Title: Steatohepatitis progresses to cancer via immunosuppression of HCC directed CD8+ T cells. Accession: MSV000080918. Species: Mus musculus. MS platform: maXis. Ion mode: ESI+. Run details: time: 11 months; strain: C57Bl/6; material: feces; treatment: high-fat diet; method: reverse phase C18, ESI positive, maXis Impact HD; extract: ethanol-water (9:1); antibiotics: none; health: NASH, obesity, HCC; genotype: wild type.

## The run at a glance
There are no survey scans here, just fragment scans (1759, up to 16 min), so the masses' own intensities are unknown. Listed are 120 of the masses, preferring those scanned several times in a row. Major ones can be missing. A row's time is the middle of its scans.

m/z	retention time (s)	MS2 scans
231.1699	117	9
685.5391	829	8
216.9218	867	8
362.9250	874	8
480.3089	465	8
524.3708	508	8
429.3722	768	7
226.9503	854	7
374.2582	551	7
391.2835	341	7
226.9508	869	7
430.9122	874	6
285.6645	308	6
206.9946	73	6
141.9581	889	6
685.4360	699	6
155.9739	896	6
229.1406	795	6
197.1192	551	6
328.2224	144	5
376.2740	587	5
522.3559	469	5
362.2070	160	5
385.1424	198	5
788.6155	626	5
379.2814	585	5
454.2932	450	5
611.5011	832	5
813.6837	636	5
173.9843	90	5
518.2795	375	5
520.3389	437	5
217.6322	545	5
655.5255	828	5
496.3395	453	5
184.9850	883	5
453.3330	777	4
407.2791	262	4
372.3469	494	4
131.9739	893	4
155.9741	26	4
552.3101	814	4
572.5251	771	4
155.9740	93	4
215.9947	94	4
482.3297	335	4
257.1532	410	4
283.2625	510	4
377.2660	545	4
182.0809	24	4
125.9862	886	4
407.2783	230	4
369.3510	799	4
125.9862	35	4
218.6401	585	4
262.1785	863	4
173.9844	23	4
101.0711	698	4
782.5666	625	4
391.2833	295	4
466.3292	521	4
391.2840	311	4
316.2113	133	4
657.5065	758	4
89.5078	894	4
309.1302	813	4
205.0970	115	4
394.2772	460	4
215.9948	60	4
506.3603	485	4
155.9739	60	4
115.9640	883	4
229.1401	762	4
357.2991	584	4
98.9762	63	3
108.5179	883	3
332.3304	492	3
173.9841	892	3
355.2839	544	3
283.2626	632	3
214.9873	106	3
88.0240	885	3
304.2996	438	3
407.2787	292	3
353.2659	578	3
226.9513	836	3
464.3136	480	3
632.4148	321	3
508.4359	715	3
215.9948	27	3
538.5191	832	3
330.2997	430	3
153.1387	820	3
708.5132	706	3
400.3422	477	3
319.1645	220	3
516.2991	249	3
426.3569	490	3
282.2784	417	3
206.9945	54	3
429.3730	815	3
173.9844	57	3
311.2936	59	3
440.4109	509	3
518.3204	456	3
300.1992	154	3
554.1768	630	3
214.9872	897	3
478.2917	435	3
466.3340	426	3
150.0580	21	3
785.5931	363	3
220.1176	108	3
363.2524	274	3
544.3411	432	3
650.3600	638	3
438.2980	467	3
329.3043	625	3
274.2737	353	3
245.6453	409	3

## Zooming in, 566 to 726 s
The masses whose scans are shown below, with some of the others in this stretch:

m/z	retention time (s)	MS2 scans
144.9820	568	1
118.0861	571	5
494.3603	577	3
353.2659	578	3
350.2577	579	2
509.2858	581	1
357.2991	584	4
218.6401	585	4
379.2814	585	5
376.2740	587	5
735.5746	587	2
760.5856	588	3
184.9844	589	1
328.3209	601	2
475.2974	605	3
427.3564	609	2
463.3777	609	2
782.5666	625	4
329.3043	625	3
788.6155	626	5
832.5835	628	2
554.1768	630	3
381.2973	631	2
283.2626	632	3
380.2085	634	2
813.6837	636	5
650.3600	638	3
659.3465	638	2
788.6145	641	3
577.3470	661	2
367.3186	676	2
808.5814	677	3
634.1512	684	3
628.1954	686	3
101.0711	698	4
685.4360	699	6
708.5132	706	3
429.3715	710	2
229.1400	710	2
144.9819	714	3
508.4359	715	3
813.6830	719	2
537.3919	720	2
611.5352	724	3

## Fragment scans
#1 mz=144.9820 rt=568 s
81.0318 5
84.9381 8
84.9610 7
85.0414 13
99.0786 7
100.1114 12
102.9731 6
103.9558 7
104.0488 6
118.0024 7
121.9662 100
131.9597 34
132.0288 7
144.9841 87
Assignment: Reads as inorganic or metal-containing ion. A better scan would help confirm this. Confidence 0.72.

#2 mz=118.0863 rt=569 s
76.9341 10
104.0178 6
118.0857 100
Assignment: The ion is C5H12NO2+. A better scan would help confirm this.

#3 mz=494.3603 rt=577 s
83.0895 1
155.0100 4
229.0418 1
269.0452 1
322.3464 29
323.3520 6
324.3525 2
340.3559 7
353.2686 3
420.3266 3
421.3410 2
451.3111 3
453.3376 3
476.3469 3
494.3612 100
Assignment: Lipid LPE O-20:1 (C25H52NO6P, [M+H]+); chains and positions are not fixed. Confidence 0.90.
Peak assignments: 155.0100: C3H8O5P+; 322.3464: C22H44N+ (C3H9O6P lost); 340.3559: C22H46NO+ (C3H7O5P lost); 476.3469: C25H51NO5P+ (H2O lost); 494.3612: C25H53NO6P+ precursor

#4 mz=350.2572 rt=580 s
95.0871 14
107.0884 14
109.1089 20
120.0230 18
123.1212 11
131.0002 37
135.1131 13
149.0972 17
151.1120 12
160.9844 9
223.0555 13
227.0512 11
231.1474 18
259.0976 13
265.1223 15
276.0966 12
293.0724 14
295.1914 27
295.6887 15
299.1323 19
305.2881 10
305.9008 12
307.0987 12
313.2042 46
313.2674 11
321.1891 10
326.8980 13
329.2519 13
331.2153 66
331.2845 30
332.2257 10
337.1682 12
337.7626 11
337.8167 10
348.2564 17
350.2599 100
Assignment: No confident formula. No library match.

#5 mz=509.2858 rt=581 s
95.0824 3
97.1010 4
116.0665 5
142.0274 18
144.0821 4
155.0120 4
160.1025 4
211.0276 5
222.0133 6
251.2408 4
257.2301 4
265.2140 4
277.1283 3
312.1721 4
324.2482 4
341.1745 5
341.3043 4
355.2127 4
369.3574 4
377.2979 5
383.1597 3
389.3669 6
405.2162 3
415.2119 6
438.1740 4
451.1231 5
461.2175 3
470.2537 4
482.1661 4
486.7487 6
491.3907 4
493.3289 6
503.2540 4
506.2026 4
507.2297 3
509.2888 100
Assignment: Ion formula probably C29H42NaO6+. Another ion of the same compound would help confirm this.

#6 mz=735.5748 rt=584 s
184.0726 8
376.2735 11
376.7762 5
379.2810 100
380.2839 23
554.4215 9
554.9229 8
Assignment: The ion is C42H80NaO8+. Confidence 0.95. Class: Glycerolipids.
Peak assignments: 379.2810: C21H40NaO4+

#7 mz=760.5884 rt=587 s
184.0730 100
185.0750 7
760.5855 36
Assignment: PC 34:1, C42H82NO8P, [M+H]+; phosphatidylcholine by its class-specific fragments.
Peak assignments: 184.0730: C5H15NO4P+; 760.5855: C42H83NO8P+ precursor

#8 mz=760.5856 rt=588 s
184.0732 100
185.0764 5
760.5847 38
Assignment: C42H83NO8P+; most likely C42H82NO8P as [M+H]+. No structure assigned. Confidence 0.96.
Peak assignments: 184.0732: C5H15NO4P+; 760.5847: C42H83NO8P+ precursor

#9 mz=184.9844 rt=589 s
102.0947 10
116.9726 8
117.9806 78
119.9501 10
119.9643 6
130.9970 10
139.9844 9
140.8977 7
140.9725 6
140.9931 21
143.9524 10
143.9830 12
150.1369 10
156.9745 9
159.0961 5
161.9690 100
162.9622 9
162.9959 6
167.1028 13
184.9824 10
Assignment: Reads as inorganic or metal-containing ion. Confidence 0.65.

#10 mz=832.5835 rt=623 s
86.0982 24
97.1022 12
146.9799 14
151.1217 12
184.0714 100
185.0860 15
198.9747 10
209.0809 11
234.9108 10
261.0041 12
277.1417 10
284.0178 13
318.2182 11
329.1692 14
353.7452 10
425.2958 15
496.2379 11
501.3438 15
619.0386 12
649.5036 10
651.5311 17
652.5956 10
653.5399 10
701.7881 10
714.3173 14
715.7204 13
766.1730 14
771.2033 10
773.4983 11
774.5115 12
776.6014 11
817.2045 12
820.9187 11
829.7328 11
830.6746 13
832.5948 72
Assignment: C48H83NO8P+; most likely C48H82NO8P as [M+H]+. No structure assigned.

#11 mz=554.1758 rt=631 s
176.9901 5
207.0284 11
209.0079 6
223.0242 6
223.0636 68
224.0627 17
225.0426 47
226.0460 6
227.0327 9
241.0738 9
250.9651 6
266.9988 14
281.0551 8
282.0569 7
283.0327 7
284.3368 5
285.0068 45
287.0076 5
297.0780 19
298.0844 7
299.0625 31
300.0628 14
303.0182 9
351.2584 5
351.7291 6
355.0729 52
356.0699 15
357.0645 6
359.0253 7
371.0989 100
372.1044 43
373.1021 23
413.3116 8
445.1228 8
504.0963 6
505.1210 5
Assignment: Reads as siloxane background ion. Confidence 0.95.

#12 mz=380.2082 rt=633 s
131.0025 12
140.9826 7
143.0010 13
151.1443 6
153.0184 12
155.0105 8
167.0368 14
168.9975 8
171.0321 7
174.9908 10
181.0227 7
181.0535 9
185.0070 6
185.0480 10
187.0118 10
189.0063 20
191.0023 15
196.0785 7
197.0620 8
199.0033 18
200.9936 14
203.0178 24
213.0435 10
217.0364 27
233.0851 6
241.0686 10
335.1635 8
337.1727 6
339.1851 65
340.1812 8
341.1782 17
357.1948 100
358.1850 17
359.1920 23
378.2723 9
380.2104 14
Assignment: Reads as metal adduct ion. Confidence 0.67.

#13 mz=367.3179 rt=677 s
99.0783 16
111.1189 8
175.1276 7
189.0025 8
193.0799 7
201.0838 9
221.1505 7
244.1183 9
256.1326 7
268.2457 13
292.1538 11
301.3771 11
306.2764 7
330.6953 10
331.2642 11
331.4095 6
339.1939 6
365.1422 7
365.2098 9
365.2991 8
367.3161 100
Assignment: Ion formula probably C21H44NaO3+. A better scan would help confirm this.

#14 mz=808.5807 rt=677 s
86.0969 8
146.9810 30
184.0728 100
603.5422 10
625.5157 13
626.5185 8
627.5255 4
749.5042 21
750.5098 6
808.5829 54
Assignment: Ion formula probably C46H83NO8P+. Confidence 0.75. Class: Glycerophospholipids. A better scan would help confirm this.
Peak assignments: 86.0969: C5H12N+; 184.0728: C5H15NO4P+; 808.5829: C46H83NO8P+ precursor

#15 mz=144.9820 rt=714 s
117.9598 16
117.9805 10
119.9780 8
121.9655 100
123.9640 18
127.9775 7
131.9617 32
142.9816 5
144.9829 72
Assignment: Reads as inorganic or metal-containing ion. Confidence 0.80.

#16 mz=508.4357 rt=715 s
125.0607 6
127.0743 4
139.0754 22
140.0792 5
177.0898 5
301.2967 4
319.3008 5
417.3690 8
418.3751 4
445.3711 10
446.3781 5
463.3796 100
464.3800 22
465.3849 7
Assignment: Neutral losses: C2H7N to 463.3796. Tentative formulas, best first: C31H58NO4+, score 0.59. Assuming C31H58NO4+: fragment formulas: 463.3796 C29H51O4+, 319.3008 C22H39O+, 177.0898 C11H13O2+, 139.0754 C8H11O2+, 127.0743 C7H11O2+. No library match.

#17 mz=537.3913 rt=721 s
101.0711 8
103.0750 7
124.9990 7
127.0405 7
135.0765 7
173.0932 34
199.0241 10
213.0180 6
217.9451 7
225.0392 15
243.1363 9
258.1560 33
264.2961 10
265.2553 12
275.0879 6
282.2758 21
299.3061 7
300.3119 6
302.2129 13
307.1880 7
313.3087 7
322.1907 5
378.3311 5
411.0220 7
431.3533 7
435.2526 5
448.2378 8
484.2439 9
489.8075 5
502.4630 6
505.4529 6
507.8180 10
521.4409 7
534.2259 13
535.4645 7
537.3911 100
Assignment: Ion formula probably C33H54NaO4+. Another ion of the same compound would help confirm this.

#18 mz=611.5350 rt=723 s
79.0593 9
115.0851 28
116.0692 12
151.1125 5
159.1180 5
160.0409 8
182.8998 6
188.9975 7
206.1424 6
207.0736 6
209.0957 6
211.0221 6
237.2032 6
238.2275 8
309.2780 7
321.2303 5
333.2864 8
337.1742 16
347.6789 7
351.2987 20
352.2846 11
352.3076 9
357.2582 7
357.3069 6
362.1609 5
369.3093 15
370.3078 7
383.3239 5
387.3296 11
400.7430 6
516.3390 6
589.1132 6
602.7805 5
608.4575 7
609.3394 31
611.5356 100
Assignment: Ion formula probably C36H71N2O5+.

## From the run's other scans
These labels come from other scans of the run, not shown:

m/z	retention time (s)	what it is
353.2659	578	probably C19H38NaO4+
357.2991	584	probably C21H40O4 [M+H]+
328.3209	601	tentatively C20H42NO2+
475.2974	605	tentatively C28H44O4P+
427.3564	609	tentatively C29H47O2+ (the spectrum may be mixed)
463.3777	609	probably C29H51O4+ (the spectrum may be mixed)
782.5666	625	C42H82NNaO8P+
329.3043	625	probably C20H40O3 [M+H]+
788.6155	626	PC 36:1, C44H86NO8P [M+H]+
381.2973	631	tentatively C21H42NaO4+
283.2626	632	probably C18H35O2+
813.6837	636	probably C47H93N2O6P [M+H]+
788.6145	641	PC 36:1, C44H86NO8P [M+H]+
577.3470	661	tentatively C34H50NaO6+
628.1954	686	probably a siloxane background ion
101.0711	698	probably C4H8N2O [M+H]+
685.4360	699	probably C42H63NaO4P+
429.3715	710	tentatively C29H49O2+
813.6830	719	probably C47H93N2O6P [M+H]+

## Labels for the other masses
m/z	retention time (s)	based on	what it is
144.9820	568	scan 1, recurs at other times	probably an inorganic or metal-containing ion (perhaps background, or a peak's tail)
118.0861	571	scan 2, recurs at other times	probably C5H12NO2+ (perhaps background, or a peak's tail)
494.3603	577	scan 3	LPE O-20:1, C25H52NO6P [M+H]+
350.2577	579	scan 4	unassigned
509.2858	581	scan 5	tentatively C29H42NaO6+
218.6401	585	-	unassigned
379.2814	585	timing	probably [M+Na]+ of the molecule that gives 357.2991 (C21H40O4)
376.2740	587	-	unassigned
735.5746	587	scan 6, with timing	probably [2M+Na]+ of the molecule that gives 357.2991 (C21H40O4)
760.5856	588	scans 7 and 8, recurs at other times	PC 34:1, C42H82NO8P [M+H]+ (perhaps background, or a peak's tail)
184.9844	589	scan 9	probably an inorganic or metal-containing ion
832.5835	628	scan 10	probably C48H82NO8P [M+H]+
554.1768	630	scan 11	probably a siloxane background ion
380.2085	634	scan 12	probably a metal adduct ion
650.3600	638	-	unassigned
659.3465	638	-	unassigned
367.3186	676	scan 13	tentatively C21H44NaO3+
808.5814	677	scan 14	tentatively C46H83NO8P+
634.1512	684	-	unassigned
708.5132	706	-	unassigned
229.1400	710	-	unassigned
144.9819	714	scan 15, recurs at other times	probably an inorganic or metal-containing ion (perhaps background, or a peak's tail)
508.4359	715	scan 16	unassigned
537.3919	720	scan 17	tentatively C33H54NaO4+
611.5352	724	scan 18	tentatively C36H71N2O5+

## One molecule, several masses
- At 584 s, 3 masses probably come from one molecule, C21H40O4: 357.2991 [M+H]+, 379.2814 [M+Na]+ and 735.5746 [2M+Na]+.